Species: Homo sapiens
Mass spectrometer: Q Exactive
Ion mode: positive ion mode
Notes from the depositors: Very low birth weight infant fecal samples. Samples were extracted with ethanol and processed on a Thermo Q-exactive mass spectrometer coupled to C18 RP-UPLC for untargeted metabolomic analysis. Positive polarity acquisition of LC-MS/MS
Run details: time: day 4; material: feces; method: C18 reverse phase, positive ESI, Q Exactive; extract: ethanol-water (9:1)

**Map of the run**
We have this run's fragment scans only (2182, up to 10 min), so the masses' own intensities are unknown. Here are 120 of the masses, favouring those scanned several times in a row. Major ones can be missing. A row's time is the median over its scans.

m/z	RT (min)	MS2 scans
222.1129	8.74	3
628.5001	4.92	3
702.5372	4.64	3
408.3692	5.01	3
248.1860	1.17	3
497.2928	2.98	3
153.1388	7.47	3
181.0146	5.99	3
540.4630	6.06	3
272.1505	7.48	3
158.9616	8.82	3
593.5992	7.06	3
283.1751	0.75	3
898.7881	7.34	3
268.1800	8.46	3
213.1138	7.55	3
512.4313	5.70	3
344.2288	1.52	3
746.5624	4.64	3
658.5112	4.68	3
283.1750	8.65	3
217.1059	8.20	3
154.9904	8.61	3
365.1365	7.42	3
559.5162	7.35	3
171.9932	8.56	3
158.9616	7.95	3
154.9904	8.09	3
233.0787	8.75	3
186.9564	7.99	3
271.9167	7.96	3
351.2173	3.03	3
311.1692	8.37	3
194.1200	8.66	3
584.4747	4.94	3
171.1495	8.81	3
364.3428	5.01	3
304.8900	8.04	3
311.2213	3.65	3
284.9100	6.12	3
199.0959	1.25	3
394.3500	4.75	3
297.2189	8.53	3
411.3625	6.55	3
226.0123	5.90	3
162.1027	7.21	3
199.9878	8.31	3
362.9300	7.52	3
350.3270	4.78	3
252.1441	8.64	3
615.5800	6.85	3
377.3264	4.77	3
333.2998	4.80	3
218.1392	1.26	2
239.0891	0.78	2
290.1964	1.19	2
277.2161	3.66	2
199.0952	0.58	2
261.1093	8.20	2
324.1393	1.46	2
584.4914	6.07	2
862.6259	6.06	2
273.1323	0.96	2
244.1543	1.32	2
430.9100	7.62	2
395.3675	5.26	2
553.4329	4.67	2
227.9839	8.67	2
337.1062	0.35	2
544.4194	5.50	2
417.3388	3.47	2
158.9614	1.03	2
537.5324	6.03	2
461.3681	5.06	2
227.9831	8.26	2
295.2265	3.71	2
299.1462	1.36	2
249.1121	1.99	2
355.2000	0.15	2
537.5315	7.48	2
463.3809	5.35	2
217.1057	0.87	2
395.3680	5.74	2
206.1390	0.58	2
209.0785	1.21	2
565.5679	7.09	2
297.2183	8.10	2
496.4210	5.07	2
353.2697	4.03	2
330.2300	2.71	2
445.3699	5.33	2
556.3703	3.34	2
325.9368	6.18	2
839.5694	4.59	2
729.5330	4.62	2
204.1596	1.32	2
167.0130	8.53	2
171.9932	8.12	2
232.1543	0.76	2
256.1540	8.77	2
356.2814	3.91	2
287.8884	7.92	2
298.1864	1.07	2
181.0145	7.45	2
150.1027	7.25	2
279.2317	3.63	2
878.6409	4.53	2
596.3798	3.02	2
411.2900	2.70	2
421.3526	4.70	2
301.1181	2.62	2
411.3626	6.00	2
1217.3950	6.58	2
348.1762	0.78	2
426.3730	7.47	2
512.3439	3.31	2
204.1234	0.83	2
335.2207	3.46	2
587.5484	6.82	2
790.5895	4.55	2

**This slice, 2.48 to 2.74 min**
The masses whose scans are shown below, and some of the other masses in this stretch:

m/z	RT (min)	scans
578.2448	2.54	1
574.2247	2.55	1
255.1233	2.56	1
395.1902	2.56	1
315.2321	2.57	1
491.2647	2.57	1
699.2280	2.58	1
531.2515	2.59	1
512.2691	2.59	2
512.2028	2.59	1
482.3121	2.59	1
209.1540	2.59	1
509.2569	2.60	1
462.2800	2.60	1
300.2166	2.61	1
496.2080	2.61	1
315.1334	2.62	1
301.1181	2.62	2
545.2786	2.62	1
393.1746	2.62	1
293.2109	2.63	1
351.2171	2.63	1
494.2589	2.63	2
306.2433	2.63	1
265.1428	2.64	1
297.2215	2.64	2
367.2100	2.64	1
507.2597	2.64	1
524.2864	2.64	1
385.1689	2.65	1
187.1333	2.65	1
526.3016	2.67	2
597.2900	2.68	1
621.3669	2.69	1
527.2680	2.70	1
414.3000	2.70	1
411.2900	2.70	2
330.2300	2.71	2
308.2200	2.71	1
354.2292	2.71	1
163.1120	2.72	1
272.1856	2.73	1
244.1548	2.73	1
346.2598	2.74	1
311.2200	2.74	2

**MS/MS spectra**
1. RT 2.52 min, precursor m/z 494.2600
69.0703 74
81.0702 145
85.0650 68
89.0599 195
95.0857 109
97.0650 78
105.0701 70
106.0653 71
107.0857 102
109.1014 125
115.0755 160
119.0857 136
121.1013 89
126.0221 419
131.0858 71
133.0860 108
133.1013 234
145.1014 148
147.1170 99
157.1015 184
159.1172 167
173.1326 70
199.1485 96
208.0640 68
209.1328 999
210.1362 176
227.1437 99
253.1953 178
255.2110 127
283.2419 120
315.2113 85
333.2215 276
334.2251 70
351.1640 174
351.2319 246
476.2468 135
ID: Best ion formula, uncertain: C26H40NO6S+.
Peak assignments:
  m/z 69.0703 C5H9+
  m/z 81.0702 C6H9+
  m/z 85.0650 C5H9O+
  m/z 95.0857 C7H11+
  m/z 97.0650 C6H9O+
  m/z 105.0701 C8H9+
  m/z 106.0653 C7H8N+
  m/z 107.0857 C8H11+
  m/z 109.1014 C8H13+
  m/z 115.0755 C6H11O2+
  m/z 119.0857 C9H11+
  m/z 121.1013 C9H13+
  m/z 126.0221 C2H8NO3S+
  m/z 131.0858 C10H11+
  m/z 133.1013 C10H13+
  m/z 145.1014 C11H13+
  m/z 147.1170 C11H15+
  m/z 157.1015 C12H13+
  m/z 159.1172 C12H15+
  m/z 173.1326 C13H17+
  m/z 199.1485 C15H19+
  m/z 208.0640 C7H14NO4S+
  m/z 209.1328 C16H17+
  m/z 227.1437 C16H19O+
  m/z 253.1953 C19H25+
  m/z 255.2110 C19H27+
  m/z 283.2419 C21H31+
  m/z 315.2113 C24H27+
  m/z 333.2215 C24H29O+
  m/z 351.1640 C19H27O4S+ loss of C7H13NO2
  m/z 351.2319 C24H31O2+
  m/z 476.2468 C26H38NO5S+ loss of H2O

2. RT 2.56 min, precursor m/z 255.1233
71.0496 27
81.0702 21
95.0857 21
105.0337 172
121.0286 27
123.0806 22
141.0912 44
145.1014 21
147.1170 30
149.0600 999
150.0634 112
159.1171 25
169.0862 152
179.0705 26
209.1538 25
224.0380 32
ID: [M+H]+ of C13H18O5; best candidate, uncertain: 2-[2-(2-hydroxyethoxy)ethoxy]ethyl benzoate, O=C(OCCOCCOCCO)c1ccccc1. Class: Benzene and substituted derivatives.
Candidates for C13H18O5 [M+H]+, with the chance of each:
  0.62 2-[2-(2-hydroxyethoxy)ethoxy]ethyl benzoate, O=C(OCCOCCOCCO)c1ccccc1
  0.38 not listed
Peak assignments:
  m/z 105.0337 C7H5O+ loss of C6H14O4
  m/z 141.0912 C8H13O2+ loss of C5H6O3
  m/z 149.0600 C9H9O2+ loss of C4H10O3
  m/z 169.0862 C9H13O3+ loss of C4H6O2

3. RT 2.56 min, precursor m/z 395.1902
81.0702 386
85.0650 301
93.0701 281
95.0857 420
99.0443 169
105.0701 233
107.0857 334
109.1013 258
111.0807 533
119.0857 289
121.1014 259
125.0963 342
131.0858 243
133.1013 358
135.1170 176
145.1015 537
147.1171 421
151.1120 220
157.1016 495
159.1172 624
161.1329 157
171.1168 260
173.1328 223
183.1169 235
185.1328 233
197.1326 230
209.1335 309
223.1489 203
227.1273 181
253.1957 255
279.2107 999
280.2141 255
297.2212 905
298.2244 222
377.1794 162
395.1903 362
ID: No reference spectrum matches. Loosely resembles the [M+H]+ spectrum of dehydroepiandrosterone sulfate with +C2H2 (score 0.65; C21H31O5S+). Tentative formulas, best first: C22H27N4OS+ 0.55; C21H31O5S+ 0.09. If right, neutral C22H26N4OS, [M+H]+. Under C22H27N4OS+: assigned ions: 377.1794 C22H25N4S+, 253.1957 C19H25+, 223.1489 C17H19+, 209.1335 C16H17+, 197.1326 C15H17+, 185.1328 C14H17+, 183.1169 C14H15+, 173.1328 C13H17+, 171.1168 C13H15+, 161.1329 C12H17+, 159.1172 C12H15+, 157.1016 C12H13+, 151.1120 C10H15O+, 147.1171 C11H15+, 145.1015 C11H13+, 135.1170 C10H15+, 133.1013 C10H13+, 131.0858 C10H11+, 125.0963 C8H13O+, 121.1014 C9H13+, 119.0857 C9H11+, 111.0807 C7H11O+, 109.1013 C8H13+, 107.0857 C8H11+, 105.0701 C8H9+, 95.0857 C7H11+, 93.0701 C7H9+, 85.0650 C5H9O+, 81.0702 C6H9+. Losses from the precursor: H2O to 377.1794.

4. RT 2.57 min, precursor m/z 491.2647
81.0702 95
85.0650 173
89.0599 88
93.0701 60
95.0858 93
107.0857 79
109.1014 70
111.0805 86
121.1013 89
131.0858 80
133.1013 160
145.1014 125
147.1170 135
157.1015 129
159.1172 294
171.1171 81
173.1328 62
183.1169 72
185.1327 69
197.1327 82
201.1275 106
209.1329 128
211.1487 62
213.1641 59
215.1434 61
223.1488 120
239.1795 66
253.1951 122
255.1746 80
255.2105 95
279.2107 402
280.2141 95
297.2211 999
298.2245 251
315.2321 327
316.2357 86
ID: Best ion formula, uncertain: C27H39O8+. Class: Steroids and steroid derivatives.
Peak assignments:
  m/z 81.0702 C6H9+
  m/z 85.0650 C5H9O+
  m/z 93.0701 C7H9+
  m/z 95.0858 C7H11+
  m/z 107.0857 C8H11+
  m/z 109.1014 C8H13+
  m/z 111.0805 C7H11O+
  m/z 121.1013 C9H13+
  m/z 131.0858 C10H11+
  m/z 133.1013 C10H13+
  m/z 145.1014 C11H13+
  m/z 147.1170 C11H15+
  m/z 157.1015 C12H13+
  m/z 159.1172 C12H15+
  m/z 171.1171 C13H15+
  m/z 173.1328 C13H17+
  m/z 183.1169 C14H15+
  m/z 185.1327 C14H17+
  m/z 197.1327 C15H17+
  m/z 201.1275 C14H17O+
  m/z 209.1329 C16H17+
  m/z 211.1487 C16H19+
  m/z 213.1641 C16H21+
  m/z 215.1434 C15H19O+
  m/z 223.1488 C17H19+
  m/z 239.1795 C18H23+
  m/z 253.1951 C19H25+
  m/z 255.1746 C18H23O+
  m/z 255.2105 C19H27+
  m/z 279.2107 C21H27+
  m/z 297.2211 C21H29O+ loss of C6H10O7
  m/z 315.2321 C21H31O2+ loss of C6H8O6

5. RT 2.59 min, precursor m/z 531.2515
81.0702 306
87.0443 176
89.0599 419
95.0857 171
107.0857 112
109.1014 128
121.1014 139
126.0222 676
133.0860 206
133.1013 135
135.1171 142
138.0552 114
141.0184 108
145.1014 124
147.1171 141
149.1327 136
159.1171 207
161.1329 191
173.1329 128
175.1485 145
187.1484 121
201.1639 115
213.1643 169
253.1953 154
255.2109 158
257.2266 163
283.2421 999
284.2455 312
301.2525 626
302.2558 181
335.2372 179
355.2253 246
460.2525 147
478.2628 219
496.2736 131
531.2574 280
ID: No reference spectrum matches. Formula: undetermined. Small ions: 173.1329 C13H17+, 161.1329 C12H17+, 159.1171 C12H15+, 149.1327 C11H17+, 147.1171 C11H15+, 145.1014 C11H13+, 138.0552 C7H8NO2+, 135.1171 C10H15+, 133.1013 C10H13+, 121.1014 C9H13+, 109.1014 C8H13+, 107.0857 C8H11+, 95.0857 C7H11+, 89.0599 C4H9O2+, 87.0443 C4H7O2+, 81.0702 C6H9+.

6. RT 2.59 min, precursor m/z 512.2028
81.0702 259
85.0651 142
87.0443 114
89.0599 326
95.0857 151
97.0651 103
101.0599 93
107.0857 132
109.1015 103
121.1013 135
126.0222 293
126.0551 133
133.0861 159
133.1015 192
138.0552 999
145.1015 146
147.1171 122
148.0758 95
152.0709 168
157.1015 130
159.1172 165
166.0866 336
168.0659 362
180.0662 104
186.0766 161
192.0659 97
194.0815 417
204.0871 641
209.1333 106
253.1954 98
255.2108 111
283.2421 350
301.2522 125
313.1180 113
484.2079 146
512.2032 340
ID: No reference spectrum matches. Tentative formulas, best first: C26H30N3O8+ 0.10. Losses from the precursor: CO to 484.2079. Small ions: 159.1172 C12H15+, 157.1015 C12H13+, 147.1171 C11H15+, 145.1015 C11H13+, 133.1015 C10H13+, 121.1013 C9H13+, 109.1015 C8H13+, 107.0857 C8H11+, 101.0599 C5H9O2+, 97.0651 C6H9O+, 95.0857 C7H11+, 89.0599 C4H9O2+, 87.0443 C4H7O2+, 85.0651 C5H9O+, 81.0702 C6H9+.

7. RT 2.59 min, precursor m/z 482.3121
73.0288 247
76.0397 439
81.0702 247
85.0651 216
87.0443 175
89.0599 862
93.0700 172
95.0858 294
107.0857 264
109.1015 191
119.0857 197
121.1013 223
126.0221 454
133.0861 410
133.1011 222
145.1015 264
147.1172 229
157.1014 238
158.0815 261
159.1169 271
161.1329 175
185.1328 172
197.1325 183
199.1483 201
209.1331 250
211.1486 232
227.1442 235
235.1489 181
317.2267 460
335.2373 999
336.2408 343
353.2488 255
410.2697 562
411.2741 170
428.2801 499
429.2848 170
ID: C26H44NO7+; most likely C26H43NO7 as [M+H]+. No structure assigned. Class: Steroids and steroid derivatives.
Peak assignments:
  m/z 73.0288 C3H5O2+
  m/z 76.0397 C2H6NO2+
  m/z 81.0702 C6H9+
  m/z 85.0651 C5H9O+
  m/z 87.0443 C4H7O2+
  m/z 93.0700 C7H9+
  m/z 95.0858 C7H11+
  m/z 107.0857 C8H11+
  m/z 109.1015 C8H13+
  m/z 119.0857 C9H11+
  m/z 121.1013 C9H13+
  m/z 133.1011 C10H13+
  m/z 145.1015 C11H13+
  m/z 147.1172 C11H15+
  m/z 157.1014 C12H13+
  m/z 158.0815 C7H12NO3+
  m/z 159.1169 C12H15+
  m/z 161.1329 C12H17+
  m/z 185.1328 C14H17+
  m/z 197.1325 C15H17+
  m/z 199.1483 C15H19+
  m/z 209.1331 C16H17+
  m/z 211.1486 C16H19+
  m/z 227.1442 C16H19O+
  m/z 235.1489 C18H19+
  m/z 317.2267 C24H29+
  m/z 335.2373 C24H31O+
  m/z 353.2488 C24H33O2+
  m/z 410.2697 C26H36NO3+
  m/z 428.2801 C26H38NO4+ loss of 3 H2O

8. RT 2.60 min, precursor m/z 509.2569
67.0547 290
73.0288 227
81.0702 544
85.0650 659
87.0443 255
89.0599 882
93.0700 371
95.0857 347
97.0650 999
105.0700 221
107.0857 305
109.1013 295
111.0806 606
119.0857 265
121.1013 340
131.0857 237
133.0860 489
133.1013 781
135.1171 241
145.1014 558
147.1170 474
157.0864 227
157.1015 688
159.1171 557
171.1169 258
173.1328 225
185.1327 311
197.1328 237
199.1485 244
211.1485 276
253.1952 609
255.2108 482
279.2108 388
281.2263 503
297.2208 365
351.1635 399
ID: Best ion formula, uncertain: C27H39O9+. What was isolated is the M+2 isotope of that ion.

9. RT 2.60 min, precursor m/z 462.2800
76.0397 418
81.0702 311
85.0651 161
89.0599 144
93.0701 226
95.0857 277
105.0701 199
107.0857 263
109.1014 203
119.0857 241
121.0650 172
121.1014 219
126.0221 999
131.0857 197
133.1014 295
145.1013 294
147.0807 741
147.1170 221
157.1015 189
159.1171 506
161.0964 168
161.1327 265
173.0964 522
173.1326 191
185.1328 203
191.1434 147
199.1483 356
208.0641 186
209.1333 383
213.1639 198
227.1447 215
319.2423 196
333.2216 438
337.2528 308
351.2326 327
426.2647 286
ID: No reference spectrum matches. Tentative formulas, best first: C25H40N3O3S+ 0.08. Small ions: 173.1326 C13H17+, 161.1327 C12H17+, 159.1171 C12H15+, 157.1015 C12H13+, 147.1170 C11H15+, 145.1013 C11H13+, 133.1014 C10H13+, 131.0857 C10H11+, 121.1014 C9H13+, 119.0857 C9H11+, 109.1014 C8H13+, 107.0857 C8H11+, 105.0701 C8H9+, 95.0857 C7H11+, 93.0701 C7H9+, 89.0599 C4H9O2+, 85.0651 C5H9O+, 81.0702 C6H9+, 76.0397 C2H6NO2+.

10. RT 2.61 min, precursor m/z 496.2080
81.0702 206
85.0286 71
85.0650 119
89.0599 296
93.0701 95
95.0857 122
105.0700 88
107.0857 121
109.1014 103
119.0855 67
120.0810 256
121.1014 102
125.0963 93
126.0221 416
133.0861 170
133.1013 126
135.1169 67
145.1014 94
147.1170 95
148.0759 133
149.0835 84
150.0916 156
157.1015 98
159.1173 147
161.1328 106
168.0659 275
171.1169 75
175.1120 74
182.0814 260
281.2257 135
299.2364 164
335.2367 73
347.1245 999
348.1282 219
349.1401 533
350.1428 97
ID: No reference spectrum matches. Tentative formulas, best first: C26H30N3O7+ 0.10. Small ions: 171.1169 C13H15+, 161.1328 C12H17+, 159.1173 C12H15+, 157.1015 C12H13+, 147.1170 C11H15+, 145.1014 C11H13+, 135.1169 C10H15+, 133.1013 C10H13+, 121.1014 C9H13+, 120.0810 C8H10N+, 119.0855 C9H11+, 109.1014 C8H13+, 107.0857 C8H11+, 105.0700 C8H9+, 95.0857 C7H11+, 93.0701 C7H9+, 89.0599 C4H9O2+, 85.0650 C5H9O+, 85.0286 C4H5O2+, 81.0702 C6H9+.

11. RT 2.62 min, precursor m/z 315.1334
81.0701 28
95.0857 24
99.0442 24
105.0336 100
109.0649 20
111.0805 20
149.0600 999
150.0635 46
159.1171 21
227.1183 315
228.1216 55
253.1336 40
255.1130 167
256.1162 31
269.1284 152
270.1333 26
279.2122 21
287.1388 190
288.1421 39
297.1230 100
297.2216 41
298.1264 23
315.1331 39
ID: C17H19N2O4+; most likely C17H18N2O4 as [M+H]+. No structure assigned.
Peak assignments:
  m/z 105.0336 C7H5O+
  m/z 149.0600 C9H9O2+ loss of C8H10N2O2
  m/z 227.1183 C14H15N2O+ loss of C3H4O3
  m/z 255.1130 C15H15N2O2+ loss of C2H4O2
  m/z 269.1284 C16H17N2O2+ loss of CH2O2
  m/z 287.1388 C16H19N2O3+ loss of CO
  m/z 297.1230 C17H17N2O3+ loss of H2O
  m/z 315.1331 precursor

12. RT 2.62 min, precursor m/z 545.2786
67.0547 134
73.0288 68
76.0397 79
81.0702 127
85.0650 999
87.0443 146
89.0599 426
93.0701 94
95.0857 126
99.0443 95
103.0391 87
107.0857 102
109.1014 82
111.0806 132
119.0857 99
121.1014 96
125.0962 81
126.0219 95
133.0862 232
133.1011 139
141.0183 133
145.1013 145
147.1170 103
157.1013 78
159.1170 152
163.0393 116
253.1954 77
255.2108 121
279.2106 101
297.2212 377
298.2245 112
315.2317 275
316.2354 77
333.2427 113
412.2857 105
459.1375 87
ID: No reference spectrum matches. Formula: undetermined. Small ions: 159.1170 C12H15+, 157.1013 C12H13+, 147.1170 C11H15+, 145.1013 C11H13+, 133.1011 C10H13+, 121.1014 C9H13+, 119.0857 C9H11+, 109.1014 C8H13+, 107.0857 C8H11+, 103.0391 C4H7O3+, 99.0443 C5H7O2+, 95.0857 C7H11+, 93.0701 C7H9+, 89.0599 C4H9O2+, 87.0443 C4H7O2+, 85.0650 C5H9O+, 81.0702 C6H9+, 76.0397 C2H6NO2+, 73.0288 C3H5O2+, 67.0547 C5H7+.

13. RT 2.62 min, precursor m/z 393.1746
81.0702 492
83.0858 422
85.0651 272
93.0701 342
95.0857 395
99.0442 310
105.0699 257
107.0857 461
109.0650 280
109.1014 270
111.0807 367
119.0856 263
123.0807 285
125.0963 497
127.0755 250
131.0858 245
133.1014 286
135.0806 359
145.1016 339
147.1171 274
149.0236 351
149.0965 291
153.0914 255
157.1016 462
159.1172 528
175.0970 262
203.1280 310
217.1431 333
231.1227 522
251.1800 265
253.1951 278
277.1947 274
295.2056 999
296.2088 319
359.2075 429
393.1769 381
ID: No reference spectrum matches. Tentative formulas, best first: C21H29O5S+ 0.25. Losses from the precursor: C6H10O5 to 231.1227, C6H8O6 to 217.1431. Small ions: 159.1172 C12H15+, 157.1016 C12H13+, 149.0965 C10H13O+, 147.1171 C11H15+, 145.1016 C11H13+, 133.1014 C10H13+, 131.0858 C10H11+, 119.0856 C9H11+, 111.0807 C7H11O+, 109.1014 C8H13+, 107.0857 C8H11+, 105.0699 C8H9+, 95.0857 C7H11+, 93.0701 C7H9+, 85.0651 C5H9O+, 83.0858 C6H11+, 81.0702 C6H9+.

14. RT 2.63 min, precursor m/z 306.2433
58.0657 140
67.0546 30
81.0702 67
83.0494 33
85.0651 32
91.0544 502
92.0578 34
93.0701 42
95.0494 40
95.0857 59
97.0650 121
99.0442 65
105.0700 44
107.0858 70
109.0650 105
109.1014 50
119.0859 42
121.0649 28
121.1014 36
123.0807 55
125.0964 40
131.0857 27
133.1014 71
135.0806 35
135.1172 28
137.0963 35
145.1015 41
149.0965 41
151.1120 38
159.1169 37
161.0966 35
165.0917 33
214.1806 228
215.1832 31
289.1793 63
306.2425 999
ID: C19H32NO2+; most likely C19H32NO2 as [M]+. No structure assigned. A better scan would help confirm this.
Candidates for C19H32NO2 [M]+, with the chance of each:
  0.12 C[N+](C)(CCCCCCCCCC(=O)O)Cc1ccccc1 (in silico)
  0.88 not listed
Peak assignments:
  m/z 58.0657 C3H8N+
  m/z 67.0546 C5H7+
  m/z 81.0702 C6H9+
  m/z 83.0494 C5H7O+
  m/z 85.0651 C5H9O+
  m/z 91.0544 C7H7+
  m/z 93.0701 C7H9+
  m/z 95.0494 C6H7O+
  m/z 95.0857 C7H11+
  m/z 97.0650 C6H9O+
  m/z 99.0442 C5H7O2+
  m/z 105.0700 C8H9+
  m/z 107.0858 C8H11+ loss of C11H21NO2
  m/z 109.0650 C7H9O+ loss of C12H23NO
  m/z 109.1014 C8H13+ loss of C11H19NO2
  m/z 119.0859 C9H11+ loss of C10H21NO2
  m/z 121.0649 C8H9O+ loss of C11H23NO
  m/z 121.1014 C9H13+ loss of C10H19NO2
  m/z 123.0807 C8H11O+ loss of C11H21NO
  m/z 125.0964 C8H13O+ loss of C11H19NO
  m/z 131.0857 C10H11+ loss of C9H21NO2
  m/z 133.1014 C10H13+ loss of C9H19NO2
  m/z 135.0806 C9H11O+ loss of C10H21NO
  m/z 135.1172 C10H15+ loss of C9H17NO2
  m/z 137.0963 C9H13O+ loss of C10H19NO
  m/z 145.1015 C11H13+ loss of C8H19NO2
  m/z 149.0965 C10H13O+ loss of C9H19NO
  m/z 151.1120 C10H15O+ loss of C9H17NO
  m/z 159.1169 C12H15+ loss of C7H17NO2
  m/z 161.0966 C11H13O+ loss of C8H19NO
  m/z 165.0917 C10H13O2+ loss of C9H19N
  m/z 214.1806 C12H24NO2+ loss of C7H8
  m/z 306.2425 precursor

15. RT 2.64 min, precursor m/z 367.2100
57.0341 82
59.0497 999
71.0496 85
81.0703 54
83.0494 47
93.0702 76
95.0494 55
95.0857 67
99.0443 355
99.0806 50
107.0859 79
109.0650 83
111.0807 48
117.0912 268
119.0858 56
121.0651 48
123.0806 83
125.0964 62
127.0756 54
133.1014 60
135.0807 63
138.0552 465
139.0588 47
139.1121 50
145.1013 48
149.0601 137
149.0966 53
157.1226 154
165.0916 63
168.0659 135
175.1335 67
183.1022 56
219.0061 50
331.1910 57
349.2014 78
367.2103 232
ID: Best ion formula, uncertain: C20H31O6+. A better scan would help confirm this.
Peak assignments:
  m/z 57.0341 C3H5O+
  m/z 59.0497 C3H7O+
  m/z 71.0496 C4H7O+
  m/z 81.0703 C6H9+
  m/z 83.0494 C5H7O+
  m/z 93.0702 C7H9+
  m/z 95.0494 C6H7O+
  m/z 95.0857 C7H11+
  m/z 99.0443 C5H7O2+
  m/z 99.0806 C6H11O+
  m/z 107.0859 C8H11+
  m/z 109.0650 C7H9O+
  m/z 111.0807 C7H11O+
  m/z 117.0912 C6H13O2+
  m/z 119.0858 C9H11+
  m/z 121.0651 C8H9O+
  m/z 123.0806 C8H11O+
  m/z 125.0964 C8H13O+
  m/z 127.0756 C7H11O2+
  m/z 133.1014 C10H13+
  m/z 135.0807 C9H11O+
  m/z 139.1121 C9H15O+
  m/z 145.1013 C11H13+
  m/z 149.0601 C9H9O2+
  m/z 149.0966 C10H13O+
  m/z 157.1226 C9H17O2+
  m/z 165.0916 C10H13O2+
  m/z 175.1335 C9H19O3+ loss of C11H12O3
  m/z 183.1022 C10H15O3+ loss of C10H16O3
  m/z 331.1910 C20H27O4+ loss of 2 H2O
  m/z 349.2014 C20H29O5+ loss of H2O
  m/z 367.2103 precursor

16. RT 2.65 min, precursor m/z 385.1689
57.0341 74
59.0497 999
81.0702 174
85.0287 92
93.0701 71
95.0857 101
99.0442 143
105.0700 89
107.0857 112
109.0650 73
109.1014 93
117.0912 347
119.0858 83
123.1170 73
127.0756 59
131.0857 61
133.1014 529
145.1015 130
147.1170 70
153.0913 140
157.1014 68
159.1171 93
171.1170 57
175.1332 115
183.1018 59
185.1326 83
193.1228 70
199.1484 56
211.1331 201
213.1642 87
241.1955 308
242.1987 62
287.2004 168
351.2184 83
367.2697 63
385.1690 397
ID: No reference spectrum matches. Tentative formulas, best first: C19H29O6S+ 0.59. If right, neutral C19H28O6S, [M+H]+. Under C19H29O6S+: peaks explained: 287.2004 C19H27O2+, 241.1955 C18H25+, 213.1642 C16H21+, 211.1331 C12H19O3+, 199.1484 C15H19+, 193.1228 C12H17O2+, 185.1326 C14H17+, 183.1018 C10H15O3+, 175.1332 C9H19O3+, 171.1170 C13H15+, 159.1171 C12H15+, 157.1014 C12H13+, 153.0913 C9H13O2+, 147.1170 C11H15+, 145.1015 C11H13+, 133.1014 C10H13+, 131.0857 C10H11+, 127.0756 C7H11O2+, 123.1170 C9H15+, 119.0858 C9H11+, 117.0912 C6H13O2+, 109.1014 C8H13+, 109.0650 C7H9O+, 107.0857 C8H11+, 105.0700 C8H9+, 99.0442 C5H7O2+, 95.0857 C7H11+, 93.0701 C7H9+, 85.0287 C4H5O2+, 81.0702 C6H9+, 59.0497 C3H7O+, 57.0341 C3H5O+.

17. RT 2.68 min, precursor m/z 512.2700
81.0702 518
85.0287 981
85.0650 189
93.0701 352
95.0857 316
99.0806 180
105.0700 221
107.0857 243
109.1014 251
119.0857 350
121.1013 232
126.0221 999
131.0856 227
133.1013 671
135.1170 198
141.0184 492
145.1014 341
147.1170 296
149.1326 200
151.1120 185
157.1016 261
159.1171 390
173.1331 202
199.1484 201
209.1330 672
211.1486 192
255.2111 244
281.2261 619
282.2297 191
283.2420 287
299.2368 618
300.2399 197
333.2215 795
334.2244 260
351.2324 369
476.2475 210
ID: C26H42NO7S+; most likely C26H41NO7S as [M+H]+. No structure assigned. Class: Steroids and steroid derivatives.
Peak assignments:
  m/z 81.0702 C6H9+
  m/z 85.0287 C4H5O2+
  m/z 85.0650 C5H9O+
  m/z 93.0701 C7H9+
  m/z 95.0857 C7H11+
  m/z 99.0806 C6H11O+
  m/z 105.0700 C8H9+
  m/z 107.0857 C8H11+
  m/z 109.1014 C8H13+
  m/z 119.0857 C9H11+
  m/z 121.1013 C9H13+
  m/z 126.0221 C2H8NO3S+
  m/z 131.0856 C10H11+
  m/z 133.1013 C10H13+
  m/z 135.1170 C10H15+
  m/z 141.0184 C6H5O4+
  m/z 145.1014 C11H13+
  m/z 147.1170 C11H15+
  m/z 149.1326 C11H17+
  m/z 151.1120 C10H15O+
  m/z 157.1016 C12H13+
  m/z 159.1171 C12H15+
  m/z 173.1331 C13H17+
  m/z 199.1484 C15H19+
  m/z 209.1330 C16H17+
  m/z 211.1486 C16H19+
  m/z 255.2111 C19H27+
  m/z 281.2261 C21H29+
  m/z 283.2420 C21H31+
  m/z 299.2368 C21H31O+
  m/z 333.2215 C24H29O+
  m/z 351.2324 C24H31O2+
  m/z 476.2475 C26H38NO5S+ loss of 2 H2O

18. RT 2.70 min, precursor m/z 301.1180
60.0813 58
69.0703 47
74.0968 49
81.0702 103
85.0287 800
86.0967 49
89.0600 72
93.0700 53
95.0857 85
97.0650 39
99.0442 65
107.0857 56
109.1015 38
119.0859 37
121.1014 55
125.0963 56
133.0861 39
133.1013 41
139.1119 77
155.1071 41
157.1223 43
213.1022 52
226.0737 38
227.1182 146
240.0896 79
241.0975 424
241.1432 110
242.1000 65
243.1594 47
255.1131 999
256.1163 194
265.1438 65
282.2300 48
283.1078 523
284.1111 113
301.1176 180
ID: C16H17N2O4+; most likely C16H16N2O4 as [M+H]+. No structure assigned. A better scan would help confirm this.
Peak assignments:
  m/z 60.0813 C3H10N+
  m/z 69.0703 C5H9+
  m/z 81.0702 C6H9+
  m/z 85.0287 C4H5O2+
  m/z 93.0700 C7H9+
  m/z 95.0857 C7H11+
  m/z 99.0442 C5H7O2+
  m/z 107.0857 C8H11+ loss of C8H6N2O4
  m/z 121.1014 C9H13+ loss of C7H4N2O4
  m/z 125.0963 C8H13O+ loss of C8H4N2O3
  m/z 133.1013 C10H13+ loss of C6H4N2O4
  m/z 213.1022 C13H13N2O+ loss of C3H4O3
  m/z 227.1182 C14H15N2O+ loss of C2H2O3
  m/z 241.0975 C14H13N2O2+ loss of C2H4O2
  m/z 255.1131 C15H15N2O2+ loss of CH2O2
  m/z 283.1078 C16H15N2O3+ loss of H2O
  m/z 301.1176 precursor

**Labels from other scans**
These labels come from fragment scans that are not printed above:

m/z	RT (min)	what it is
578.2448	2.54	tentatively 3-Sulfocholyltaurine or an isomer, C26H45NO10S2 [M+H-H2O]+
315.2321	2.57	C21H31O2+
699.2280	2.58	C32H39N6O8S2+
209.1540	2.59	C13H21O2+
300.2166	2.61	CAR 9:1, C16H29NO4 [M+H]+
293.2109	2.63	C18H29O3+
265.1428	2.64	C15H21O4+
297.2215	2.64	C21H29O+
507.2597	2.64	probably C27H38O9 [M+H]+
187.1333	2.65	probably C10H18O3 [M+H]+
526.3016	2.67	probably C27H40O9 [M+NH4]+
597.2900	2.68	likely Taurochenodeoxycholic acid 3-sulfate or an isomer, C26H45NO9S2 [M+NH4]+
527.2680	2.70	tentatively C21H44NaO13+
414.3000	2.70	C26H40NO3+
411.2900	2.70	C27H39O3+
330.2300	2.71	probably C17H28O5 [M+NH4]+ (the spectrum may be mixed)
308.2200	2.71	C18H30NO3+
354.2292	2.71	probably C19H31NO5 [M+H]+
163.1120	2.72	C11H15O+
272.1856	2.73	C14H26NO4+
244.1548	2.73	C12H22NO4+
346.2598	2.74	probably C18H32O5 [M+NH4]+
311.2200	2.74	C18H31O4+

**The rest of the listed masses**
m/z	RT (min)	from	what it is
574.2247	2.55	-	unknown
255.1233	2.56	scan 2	tentatively 2-[2-(2-hydroxyethoxy)ethoxy]ethyl benzoate, C13H18O5 [M+H]+, usually a lab contaminant
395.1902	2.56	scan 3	unknown
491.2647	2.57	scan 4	tentatively C27H39O8+
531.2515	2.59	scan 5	unknown
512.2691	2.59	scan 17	probably C26H41NO7S [M+H]+
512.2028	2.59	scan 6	unknown
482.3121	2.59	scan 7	probably C26H43NO7 [M+H]+
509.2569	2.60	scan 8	perhaps an isotope peak of C27H39O9+
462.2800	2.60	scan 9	unknown
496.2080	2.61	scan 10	unknown
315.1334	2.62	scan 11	probably C17H18N2O4 [M+H]+
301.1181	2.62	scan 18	probably C16H16N2O4 [M+H]+
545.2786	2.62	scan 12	unknown
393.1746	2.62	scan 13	unknown
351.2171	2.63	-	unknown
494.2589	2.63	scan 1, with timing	probably [M+H-H2O]+ of the molecule that gives 512.2691 (C26H41NO7S)
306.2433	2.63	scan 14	probably C19H32NO2 [M]+
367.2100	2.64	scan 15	tentatively C20H31O6+
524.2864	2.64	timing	probably [M+NH4]+ of the molecule that gives 507.2597 (C27H38O9)
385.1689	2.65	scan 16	unknown
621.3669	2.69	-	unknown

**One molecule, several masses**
- At 2.59 min, 2 masses probably come from one molecule, C26H41NO7S: 512.2691 [M+H]+ and 494.2589 [M+H-H2O]+.
- At 2.64 min, 2 masses probably come from one molecule, C27H38O9: 507.2597 [M+H]+ and 524.2864 [M+NH4]+.